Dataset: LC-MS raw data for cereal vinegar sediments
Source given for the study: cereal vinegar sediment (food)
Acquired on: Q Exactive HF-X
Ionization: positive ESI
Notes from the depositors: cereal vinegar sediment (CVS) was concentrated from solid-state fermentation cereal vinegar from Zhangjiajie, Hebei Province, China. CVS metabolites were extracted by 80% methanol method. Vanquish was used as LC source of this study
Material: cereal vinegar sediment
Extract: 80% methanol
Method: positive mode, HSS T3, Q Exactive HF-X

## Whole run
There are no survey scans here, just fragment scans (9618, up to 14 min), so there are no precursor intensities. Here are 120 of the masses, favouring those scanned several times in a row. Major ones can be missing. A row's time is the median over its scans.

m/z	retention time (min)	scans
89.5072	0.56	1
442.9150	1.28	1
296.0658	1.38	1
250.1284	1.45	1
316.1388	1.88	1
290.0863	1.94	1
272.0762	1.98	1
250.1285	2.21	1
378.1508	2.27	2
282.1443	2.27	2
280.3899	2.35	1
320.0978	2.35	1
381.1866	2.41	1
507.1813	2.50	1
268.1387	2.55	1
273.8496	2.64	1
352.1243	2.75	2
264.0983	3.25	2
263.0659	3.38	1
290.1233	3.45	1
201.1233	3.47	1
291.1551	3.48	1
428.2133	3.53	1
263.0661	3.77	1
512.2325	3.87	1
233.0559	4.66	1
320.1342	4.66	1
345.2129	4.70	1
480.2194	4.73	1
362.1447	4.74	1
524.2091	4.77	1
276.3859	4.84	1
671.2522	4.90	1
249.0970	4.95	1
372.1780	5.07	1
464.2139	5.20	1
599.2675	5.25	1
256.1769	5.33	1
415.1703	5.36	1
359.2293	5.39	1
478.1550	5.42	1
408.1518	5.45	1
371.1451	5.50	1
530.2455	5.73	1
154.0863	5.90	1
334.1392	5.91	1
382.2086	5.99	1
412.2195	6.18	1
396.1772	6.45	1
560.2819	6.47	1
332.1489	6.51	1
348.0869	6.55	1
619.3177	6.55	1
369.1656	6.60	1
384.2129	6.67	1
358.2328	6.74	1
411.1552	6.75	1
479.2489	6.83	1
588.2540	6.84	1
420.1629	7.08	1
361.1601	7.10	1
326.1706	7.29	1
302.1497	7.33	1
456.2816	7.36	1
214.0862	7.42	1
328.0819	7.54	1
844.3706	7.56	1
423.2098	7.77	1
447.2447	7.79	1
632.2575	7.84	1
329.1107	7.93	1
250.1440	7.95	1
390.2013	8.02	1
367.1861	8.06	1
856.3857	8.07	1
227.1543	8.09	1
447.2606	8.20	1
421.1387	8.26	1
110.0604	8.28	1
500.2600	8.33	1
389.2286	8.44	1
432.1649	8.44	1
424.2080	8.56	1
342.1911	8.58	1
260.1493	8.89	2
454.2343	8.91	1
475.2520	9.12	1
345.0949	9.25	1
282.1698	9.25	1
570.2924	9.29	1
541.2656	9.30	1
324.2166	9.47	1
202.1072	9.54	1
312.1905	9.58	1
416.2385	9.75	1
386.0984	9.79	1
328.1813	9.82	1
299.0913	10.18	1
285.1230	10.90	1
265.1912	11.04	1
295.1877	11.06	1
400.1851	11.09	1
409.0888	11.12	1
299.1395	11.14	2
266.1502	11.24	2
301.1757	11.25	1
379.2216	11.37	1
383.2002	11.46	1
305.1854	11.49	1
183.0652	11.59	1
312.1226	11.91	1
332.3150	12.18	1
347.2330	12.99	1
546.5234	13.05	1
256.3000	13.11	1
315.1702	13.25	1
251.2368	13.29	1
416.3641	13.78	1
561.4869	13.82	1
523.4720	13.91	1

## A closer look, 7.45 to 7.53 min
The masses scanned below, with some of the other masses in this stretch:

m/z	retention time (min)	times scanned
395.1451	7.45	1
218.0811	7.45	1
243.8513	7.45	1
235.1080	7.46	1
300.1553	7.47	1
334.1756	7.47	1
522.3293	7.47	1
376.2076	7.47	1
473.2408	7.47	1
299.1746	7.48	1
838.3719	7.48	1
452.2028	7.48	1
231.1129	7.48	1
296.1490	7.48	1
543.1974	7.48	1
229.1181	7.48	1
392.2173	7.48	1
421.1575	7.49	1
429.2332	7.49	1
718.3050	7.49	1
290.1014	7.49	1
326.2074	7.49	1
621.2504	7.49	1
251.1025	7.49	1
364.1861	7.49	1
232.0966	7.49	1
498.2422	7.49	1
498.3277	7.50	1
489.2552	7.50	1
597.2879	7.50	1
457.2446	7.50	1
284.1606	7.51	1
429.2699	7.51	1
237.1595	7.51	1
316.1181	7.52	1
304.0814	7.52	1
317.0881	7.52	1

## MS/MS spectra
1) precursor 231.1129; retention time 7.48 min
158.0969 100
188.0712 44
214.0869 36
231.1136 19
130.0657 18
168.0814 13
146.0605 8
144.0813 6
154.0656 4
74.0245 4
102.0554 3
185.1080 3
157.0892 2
Putatively Tetrahydroharman-3-carboxylic acid (C13H14N2O2, [M+H]+): CC1NC(C(=O)O)Cc2c1[nH]c1ccccc21 No standard was run, so an isomer is possible. (Alkaloids and derivatives / Harmala alkaloids).
Fragment ions:
  74.0245: C2H4NO2+ (C11H11N lost)
  102.0554: C4H8NO2+ (C9H7N lost)
  130.0657: C9H8N+ indolylmethyl (quinolinium)
  144.0813: C10H10N+ (C3H5NO2 lost)
  146.0605: C9H8NO+ (C4H7NO lost)
  154.0656: C11H8N+ (C2H7NO2 lost)
  158.0969: C11H12N+ (C2H3NO2 lost)
  168.0814: C12H10N+ (CH5NO2 lost)
  185.1080: C12H13N2+ (CH2O2 lost)
  188.0712: C11H10NO2+ (C2H5N lost)
  214.0869: C13H12NO2+ (NH3 lost)
  231.1136: precursor

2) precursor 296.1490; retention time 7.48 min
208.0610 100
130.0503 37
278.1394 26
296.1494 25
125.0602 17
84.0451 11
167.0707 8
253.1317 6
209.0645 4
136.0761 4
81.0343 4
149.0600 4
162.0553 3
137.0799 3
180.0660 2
Ion C15H22NO5+, likely [M+H]+ of C15H21NO5; structure open. (p = 0.86).
Fragment ions:
  84.0451: C4H6NO+
  125.0602: C7H9O2+ (C8H13NO3 lost)
  130.0503: C5H8NO3+ (C10H14O2 lost)
  136.0761: C8H10NO+ (C7H12O4 lost)
  167.0707: C9H11O3+ (C6H11NO2 lost)
  208.0610: C10H10NO4+ (C5H12O lost)
  278.1394: C15H20NO4+ (H2O lost)
  296.1494: precursor

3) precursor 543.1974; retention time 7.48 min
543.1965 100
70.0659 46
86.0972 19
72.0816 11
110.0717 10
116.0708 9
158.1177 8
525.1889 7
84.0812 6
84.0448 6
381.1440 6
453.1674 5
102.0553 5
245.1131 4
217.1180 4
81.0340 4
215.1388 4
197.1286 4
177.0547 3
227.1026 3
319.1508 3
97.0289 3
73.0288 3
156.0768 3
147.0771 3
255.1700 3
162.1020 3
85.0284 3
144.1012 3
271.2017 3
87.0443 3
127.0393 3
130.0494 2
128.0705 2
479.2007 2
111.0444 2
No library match. No formula scored well. Precursor loses H2O to 525.1889. By mass alone: 147.0771 C5H11N2O3+, 127.0393 C6H7O3+, 116.0708 C5H10NO2+, 110.0717 C5H8N3+, 102.0553 C4H8NO2+, 97.0289 C5H5O2+, 87.0443 C4H7O2+, 86.0972 C5H12N+, 85.0284 C4H5O2+, 84.0812 C5H10N+, 84.0448 C4H6NO+, 81.0340 C5H5O+, 73.0288 C3H5O2+, 72.0816 C4H10N+, 70.0659 C4H8N+. Commonly read as 110.0717 (histidine immonium), 86.0972 (leucine or isoleucine immonium), 70.0659 (proline immonium), though other structures fit.

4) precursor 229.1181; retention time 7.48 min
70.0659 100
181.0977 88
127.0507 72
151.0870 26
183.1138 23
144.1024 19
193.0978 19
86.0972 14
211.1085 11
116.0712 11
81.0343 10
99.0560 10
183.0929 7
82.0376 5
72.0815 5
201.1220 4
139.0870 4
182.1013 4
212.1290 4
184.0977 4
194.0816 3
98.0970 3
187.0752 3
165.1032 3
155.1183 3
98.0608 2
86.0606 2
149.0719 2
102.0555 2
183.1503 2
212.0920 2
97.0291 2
Ion C10H17N2O4+, likely [M+H]+ of C10H16N2O4; structure open. (p = 0.86). Likely class: Carboxylic acids and derivatives.
Fragment ions:
  70.0659: C4H8N+ (C6H9NO4 lost)
  72.0815: C4H10N+ (C6H7NO4 lost)
  81.0343: C5H5O+ (C5H12N2O3 lost)
  86.0972: C5H12N+ (C5H5NO4 lost)
  99.0560: C4H7N2O+ (C6H10O3 lost)
  116.0712: C5H10NO2+ (C5H7NO2 lost)
  127.0507: C5H7N2O2+ (C5H10O2 lost)
  139.0870: C7H11N2O+ (C3H6O3 lost)
  144.1024: C7H14NO2+ (C3H3NO2 lost)
  151.0870: C8H11N2O+ (C2H6O3 lost)
  181.0977: C9H13N2O2+ (CH4O2 lost)
  183.1138: C9H15N2O2+ (CH2O2 lost)
  193.0978: C10H13N2O2+ (2 H2O lost)
  211.1085: C10H15N2O3+ (H2O lost)

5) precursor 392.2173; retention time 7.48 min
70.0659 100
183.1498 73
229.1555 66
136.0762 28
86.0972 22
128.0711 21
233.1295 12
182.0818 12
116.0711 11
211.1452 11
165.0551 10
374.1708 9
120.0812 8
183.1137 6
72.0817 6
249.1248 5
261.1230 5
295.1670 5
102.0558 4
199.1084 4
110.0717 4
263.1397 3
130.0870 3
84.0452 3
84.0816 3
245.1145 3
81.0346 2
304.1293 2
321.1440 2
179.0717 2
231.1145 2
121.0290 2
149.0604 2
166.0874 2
Best ion formula, uncertain: C20H30N3O5+. (p = 0.53).
Fragment ions:
  70.0659: C4H8N+
  72.0817: C4H10N+
  86.0972: C5H12N+
  102.0558: C4H8NO2+
  116.0711: C5H10NO2+
  120.0812: C8H10N+
  128.0711: C6H10NO2+
  136.0762: C8H10NO+
  165.0551: C9H9O3+
  182.0818: C9H12NO3+
  183.1137: C9H15N2O2+
  183.1498: C10H19N2O+
  211.1452: C11H19N2O2+ (C9H11NO3 lost)
  229.1555: C11H21N2O3+ (C9H9NO2 lost)
  233.1295: C13H17N2O2+ (C7H13NO3 lost)
  249.1248: C13H17N2O3+ (C7H13NO2 lost)
  295.1670: C15H23N2O4+ (C5H7NO lost)

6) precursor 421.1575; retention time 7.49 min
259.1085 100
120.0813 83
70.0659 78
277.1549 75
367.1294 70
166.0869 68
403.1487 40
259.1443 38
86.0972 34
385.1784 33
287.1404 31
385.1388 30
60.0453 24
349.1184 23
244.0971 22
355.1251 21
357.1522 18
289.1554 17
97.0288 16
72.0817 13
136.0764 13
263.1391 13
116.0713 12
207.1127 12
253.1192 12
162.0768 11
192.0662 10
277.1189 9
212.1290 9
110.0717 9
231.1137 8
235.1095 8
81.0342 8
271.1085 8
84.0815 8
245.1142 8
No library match. Tentative formulas, best first: C24H25N2O3S+ 0.56. The first would be C24H24N2O3S as [M+H]+. If C24H25N2O3S+: assigned ions: 403.1487 C24H23N2O2S+, 385.1388 C24H21N2OS+, 367.1294 C24H19N2S+, 289.1554 C16H21N2O3+, 287.1404 C16H19N2O3+, 271.1085 C15H15N2O3+, 259.1443 C15H19N2O2+, 259.1085 C14H15N2O3+, 244.0971 C14H14NO3+, 235.1095 C12H15N2O3+, 231.1137 C13H15N2O2+, 212.1290 C11H18NO3+, 192.0662 C10H10NO3+, 166.0869 C9H12NO2+, 136.0764 C8H10NO+, 120.0813 C8H10N+, 116.0713 C5H10NO2+, 97.0288 C5H5O2+, 86.0972 C5H12N+, 84.0815 C5H10N+, 81.0342 C5H5O+, 72.0817 C4H10N+, 70.0659 C4H8N+, 60.0453 C2H6NO+. Precursor loses H2O to 403.1487, 2 H2O to 385.1388.

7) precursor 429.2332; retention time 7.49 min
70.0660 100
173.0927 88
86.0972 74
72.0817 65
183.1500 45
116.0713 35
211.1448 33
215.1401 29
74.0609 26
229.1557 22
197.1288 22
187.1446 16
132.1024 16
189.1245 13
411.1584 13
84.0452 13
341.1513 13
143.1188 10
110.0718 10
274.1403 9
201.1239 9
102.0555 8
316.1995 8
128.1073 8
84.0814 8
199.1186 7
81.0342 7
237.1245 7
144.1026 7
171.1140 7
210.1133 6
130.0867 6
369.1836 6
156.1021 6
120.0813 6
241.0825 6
Best ion formula, uncertain: C19H33N4O7+. (p = 0.56).
Fragment ions:
  70.0660: C4H8N+
  72.0817: C4H10N+
  74.0609: C3H8NO+
  81.0342: C5H5O+
  84.0452: C4H6NO+
  84.0814: C5H10N+
  86.0972: C5H12N+
  102.0555: C4H8NO2+
  110.0718: C5H8N3+
  116.0713: C5H10NO2+
  120.0813: C8H10N+
  128.1073: C7H14NO+
  130.0867: C6H12NO2+
  132.1024: C6H14NO2+
  143.1188: C7H15N2O+
  144.1026: C7H14NO2+
  156.1021: C8H14NO2+
  171.1140: C8H15N2O2+
  173.0927: C7H13N2O3+
  183.1500: C10H19N2O+
  187.1446: C9H19N2O2+
  189.1245: C8H17N2O3+
  197.1288: C10H17N2O2+
  201.1239: C9H17N2O3+
  210.1133: C11H16NO3+
  211.1448: C11H19N2O2+
  215.1401: C10H19N2O3+
  229.1557: C11H21N2O3+
  237.1245: C12H17N2O3+ (C7H16N2O4 lost)
  241.0825: C10H13N2O5+ (C9H20N2O2 lost)
  274.1403: C11H20N3O5+ (C8H13NO2 lost)

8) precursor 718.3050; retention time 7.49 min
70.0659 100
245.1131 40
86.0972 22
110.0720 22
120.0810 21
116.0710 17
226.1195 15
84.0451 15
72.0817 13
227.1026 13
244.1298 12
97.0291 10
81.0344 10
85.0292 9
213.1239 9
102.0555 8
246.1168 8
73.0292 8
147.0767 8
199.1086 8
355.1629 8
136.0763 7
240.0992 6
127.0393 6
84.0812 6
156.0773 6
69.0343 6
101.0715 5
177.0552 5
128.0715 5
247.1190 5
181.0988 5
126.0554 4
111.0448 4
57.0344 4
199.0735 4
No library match. No formula scored well. By mass alone: 156.0773 C6H10N3O2+, 147.0767 C5H11N2O3+, 136.0763 C8H10NO+, 127.0393 C6H7O3+, 120.0810 C8H10N+, 116.0710 C5H10NO2+, 110.0720 C5H8N3+, 102.0555 C4H8NO2+, 101.0715 C4H9N2O+, 97.0291 C5H5O2+, 86.0972 C5H12N+, 85.0292 C4H5O2+, 84.0812 C5H10N+, 84.0451 C4H6NO+, 81.0344 C5H5O+, 73.0292 C3H5O2+, 72.0817 C4H10N+, 70.0659 C4H8N+, 69.0343 C4H5O+. Commonly read as 120.0810 (phenylalanine immonium), 110.0720 (histidine immonium), 86.0972 (leucine or isoleucine immonium), though other structures fit.

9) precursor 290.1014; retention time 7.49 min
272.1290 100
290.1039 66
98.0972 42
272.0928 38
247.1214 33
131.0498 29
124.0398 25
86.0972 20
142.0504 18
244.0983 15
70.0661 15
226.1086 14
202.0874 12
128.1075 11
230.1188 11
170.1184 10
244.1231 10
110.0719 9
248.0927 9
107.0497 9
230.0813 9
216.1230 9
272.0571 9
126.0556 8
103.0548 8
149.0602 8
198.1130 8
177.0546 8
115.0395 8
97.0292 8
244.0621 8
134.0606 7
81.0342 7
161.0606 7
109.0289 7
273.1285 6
Best ion formula, uncertain: C15H16NO5+. This scan alone may not settle the call.

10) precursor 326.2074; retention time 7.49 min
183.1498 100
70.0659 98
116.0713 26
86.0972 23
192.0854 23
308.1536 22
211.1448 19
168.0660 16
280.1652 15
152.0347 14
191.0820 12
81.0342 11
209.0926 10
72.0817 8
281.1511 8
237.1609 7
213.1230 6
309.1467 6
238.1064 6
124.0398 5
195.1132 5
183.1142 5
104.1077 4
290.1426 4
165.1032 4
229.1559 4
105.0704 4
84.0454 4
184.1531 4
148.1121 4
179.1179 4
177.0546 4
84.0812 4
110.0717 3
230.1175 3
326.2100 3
Ion C16H28N3O4+, likely [M+H]+ of C16H27N3O4; structure open. (p = 0.80).
Structure candidates for C16H27N3O4 [M+H]+, most likely first:
  Ile-Pro-Pro, CCC(C)C(N)C(=O)N1CCCC1C(=O)N1CCCC1C(=O)O 0.20
  Pro-Ile-Pro, CCC(C)C(NC(=O)C1CCCN1)C(=O)N1CCCC1C(=O)O 0.16
  Leu-Pro-Pro, CC(C)CC(N)C(=O)N1CCCC1C(=O)N1CCCC1C(=O)O 0.09
  Pro-Leu-Pro, CC(C)CC(NC(=O)C1CCCN1)C(=O)N1CCCC1C(=O)O 0.08
  none of these 0.47
Fragment ions:
  70.0659: C4H8N+
  72.0817: C4H10N+
  81.0342: C5H5O+
  84.0454: C4H6NO+
  86.0972: C5H12N+
  104.1077: C5H14NO+
  105.0704: C8H9+
  116.0713: C5H10NO2+
  124.0398: C6H6NO2+
  152.0347: C7H6NO3+ (C9H22N2O lost)
  165.1032: C9H13N2O+ (C7H15NO3 lost)
  168.0660: C8H10NO3+ (C8H18N2O lost)
  183.1142: C9H15N2O2+ (C7H13NO2 lost)
  183.1498: C10H19N2O+ (C6H9NO3 lost)
  195.1132: C10H15N2O2+ (C6H13NO2 lost)
  209.0926: C10H13N2O3+ (C6H15NO lost)
  211.1448: C11H19N2O2+ (C5H9NO2 lost)
  229.1559: C11H21N2O3+ (C5H7NO lost)
  237.1609: C13H21N2O2+ (C3H7NO2 lost)
  281.1511: C14H21N2O4+ (C2H7N lost)
  326.2100: precursor

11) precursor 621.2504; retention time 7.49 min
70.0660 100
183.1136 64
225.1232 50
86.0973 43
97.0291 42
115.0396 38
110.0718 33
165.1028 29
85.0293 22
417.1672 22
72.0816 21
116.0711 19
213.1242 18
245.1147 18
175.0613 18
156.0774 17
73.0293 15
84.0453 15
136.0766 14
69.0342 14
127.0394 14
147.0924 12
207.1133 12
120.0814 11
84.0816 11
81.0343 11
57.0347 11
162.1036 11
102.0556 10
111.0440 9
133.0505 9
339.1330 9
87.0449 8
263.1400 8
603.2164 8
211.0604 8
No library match. No formula scored well. By mass alone: 165.1028 C9H13N2O+, 162.1036 C9H12N3+, 156.0774 C6H10N3O2+, 147.0924 C9H11N2+, 136.0766 C8H10NO+, 133.0505 C5H9O4+, 127.0394 C6H7O3+, 120.0814 C8H10N+, 116.0711 C5H10NO2+, 115.0396 C5H7O3+, 110.0718 C5H8N3+, 102.0556 C4H8NO2+, 97.0291 C5H5O2+, 87.0449 C4H7O2+, 86.0973 C5H12N+, 85.0293 C4H5O2+, 84.0816 C5H10N+, 84.0453 C4H6NO+, 81.0343 C5H5O+, 73.0293 C3H5O2+, 72.0816 C4H10N+, 70.0660 C4H8N+, 69.0342 C4H5O+. Commonly read as 110.0718 (histidine immonium), 86.0973 (leucine or isoleucine immonium), 84.0453 (glutamate or glutamine fragment), though other structures fit.

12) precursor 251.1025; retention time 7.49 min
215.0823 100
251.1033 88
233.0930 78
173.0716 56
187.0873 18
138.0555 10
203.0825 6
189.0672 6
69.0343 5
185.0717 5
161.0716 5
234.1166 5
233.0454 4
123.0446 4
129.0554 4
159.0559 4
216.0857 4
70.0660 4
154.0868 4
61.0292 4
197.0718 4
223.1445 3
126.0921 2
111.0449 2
Ion C12H15N2O4+, likely [M+H]+ of C12H14N2O4; structure open. (p = 0.94).
Structure candidates for C12H14N2O4 [M+H]+, most likely first:
  2-(furan-2-yl)-5-(2S,3S,4-trihydroxybutyl)pyrazine, OCC(O)C(O)Cc1cnc(-c2ccco2)cn1 0.18
  2-(furan-2-yl)-6-(2S,3S,4-trihydroxybutyl)pyrazine, OCC(O)C(O)Cc1cncc(-c2ccco2)n1 0.12
  OCC(O)C(O)C(O)c1cnc2ccccc2n1 0.05
  none of these 0.65
Fragment ions:
  69.0343: C4H5O+ (C8H10N2O3 lost)
  70.0660: C4H8N+ (C8H7NO4 lost)
  123.0446: C7H7O2+ (C5H8N2O2 lost)
  129.0554: C6H9O3+ (C6H6N2O lost)
  138.0555: C7H8NO2+ (C5H7NO2 lost)
  159.0559: C9H7N2O+ (C3H8O3 lost)
  161.0716: C9H9N2O+ (C3H6O3 lost)
  173.0716: C10H9N2O+ (C2H6O3 lost)
  185.0717: C11H9N2O+
  187.0873: C11H11N2O+ (CH2O2 + H2O lost)
  189.0672: C10H9N2O2+ (C2H6O2 lost)
  203.0825: C11H11N2O2+ (CH4O2 lost)
  215.0823: C12H11N2O2+ (2 H2O lost)
  233.0930: C12H13N2O3+ (H2O lost)
  251.1033: precursor

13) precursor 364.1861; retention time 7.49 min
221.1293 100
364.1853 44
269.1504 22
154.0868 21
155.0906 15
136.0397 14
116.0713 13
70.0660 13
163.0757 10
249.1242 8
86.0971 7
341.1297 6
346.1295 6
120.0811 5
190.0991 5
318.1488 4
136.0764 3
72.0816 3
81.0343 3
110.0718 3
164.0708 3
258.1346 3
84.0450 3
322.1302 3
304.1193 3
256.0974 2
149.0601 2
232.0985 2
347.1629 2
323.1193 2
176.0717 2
Best ion formula, uncertain: C18H26N3O5+. This spectrum alone may not be enough to confirm it. (p = 0.60).
Structure candidates for C18H25N3O5 [M+H]+, most likely first:
  Thr-Pro-Phe, CC(O)C(N)C(=O)N1CCCC1C(=O)NC(Cc1ccccc1)C(=O)O 0.39
  none of these 0.61
Fragment ions:
  70.0660: C4H8N+
  86.0971: C5H12N+
  116.0713: C5H10NO2+
  120.0811: C8H10N+
  136.0397: C7H6NO2+
  154.0868: C8H12NO2+
  163.0757: C10H11O2+
  190.0991: C10H12N3O+ (C8H14O4 lost)
  221.1293: C12H17N2O2+ (C6H9NO3 lost)
  249.1242: C13H17N2O3+ (C5H9NO2 lost)
  269.1504: C13H21N2O4+ (C5H5NO lost)
  364.1853: precursor

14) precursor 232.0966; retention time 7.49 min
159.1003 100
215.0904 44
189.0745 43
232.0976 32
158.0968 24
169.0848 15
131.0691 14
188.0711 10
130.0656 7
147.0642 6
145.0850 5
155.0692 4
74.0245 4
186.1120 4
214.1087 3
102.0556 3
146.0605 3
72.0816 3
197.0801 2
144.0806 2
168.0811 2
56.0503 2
The ion is C13H14NO3+. Another ion of the same compound would help confirm this. Some main peaks are unassigned, so the spectrum may be mixed.

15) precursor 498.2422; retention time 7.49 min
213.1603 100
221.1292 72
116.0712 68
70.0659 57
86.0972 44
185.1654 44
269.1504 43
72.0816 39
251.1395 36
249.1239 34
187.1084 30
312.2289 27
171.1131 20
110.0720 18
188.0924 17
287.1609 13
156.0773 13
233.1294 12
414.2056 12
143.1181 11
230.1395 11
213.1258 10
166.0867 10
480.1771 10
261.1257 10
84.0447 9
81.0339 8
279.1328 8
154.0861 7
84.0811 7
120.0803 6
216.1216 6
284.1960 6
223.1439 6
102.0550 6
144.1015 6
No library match. Tentative formulas, best first: C27H36N3O4S+ 0.29. By mass alone: 156.0773 C6H10N3O2+, 116.0712 C5H10NO2+, 110.0720 C5H8N3+, 102.0550 C4H8NO2+, 86.0972 C5H12N+, 84.0811 C5H10N+, 84.0447 C4H6NO+, 81.0339 C5H5O+, 72.0816 C4H10N+, 70.0659 C4H8N+. Commonly read as 110.0720 (histidine immonium), 86.0972 (leucine or isoleucine immonium), 70.0659 (proline immonium), though other structures fit.

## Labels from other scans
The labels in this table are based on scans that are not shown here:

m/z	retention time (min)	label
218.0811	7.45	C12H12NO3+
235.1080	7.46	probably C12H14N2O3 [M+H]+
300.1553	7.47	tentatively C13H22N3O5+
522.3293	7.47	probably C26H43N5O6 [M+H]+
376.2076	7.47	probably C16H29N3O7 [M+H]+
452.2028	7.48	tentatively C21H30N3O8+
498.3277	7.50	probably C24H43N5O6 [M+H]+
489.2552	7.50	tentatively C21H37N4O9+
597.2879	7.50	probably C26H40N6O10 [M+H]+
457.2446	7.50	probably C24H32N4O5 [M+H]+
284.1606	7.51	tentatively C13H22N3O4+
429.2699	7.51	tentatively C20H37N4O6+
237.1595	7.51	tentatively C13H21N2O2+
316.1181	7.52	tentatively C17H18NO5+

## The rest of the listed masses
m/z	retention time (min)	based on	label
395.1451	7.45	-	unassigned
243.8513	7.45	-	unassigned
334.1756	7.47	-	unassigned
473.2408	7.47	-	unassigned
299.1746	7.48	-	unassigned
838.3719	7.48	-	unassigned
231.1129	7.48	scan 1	putatively Tetrahydroharman-3-carboxylic acid, C13H14N2O2 [M+H]+
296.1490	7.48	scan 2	probably C15H21NO5 [M+H]+
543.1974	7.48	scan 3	unassigned
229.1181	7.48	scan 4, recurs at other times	probably C10H16N2O4 [M+H]+ (perhaps background, or a peak's tail)
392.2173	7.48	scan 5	tentatively C20H30N3O5+
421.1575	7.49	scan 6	unassigned
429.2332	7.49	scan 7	tentatively C19H33N4O7+
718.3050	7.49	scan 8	unassigned
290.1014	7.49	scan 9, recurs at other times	tentatively C15H16NO5+ (perhaps background, or a peak's tail)
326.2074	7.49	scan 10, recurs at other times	probably C16H27N3O4 [M+H]+ (perhaps background, or a peak's tail)
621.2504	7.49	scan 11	unassigned
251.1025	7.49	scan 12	probably C12H14N2O4 [M+H]+
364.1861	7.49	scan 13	tentatively C18H26N3O5+
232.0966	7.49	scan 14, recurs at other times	probably C13H14NO3+ (the spectrum may be mixed) (perhaps background, or a peak's tail)
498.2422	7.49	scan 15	unassigned
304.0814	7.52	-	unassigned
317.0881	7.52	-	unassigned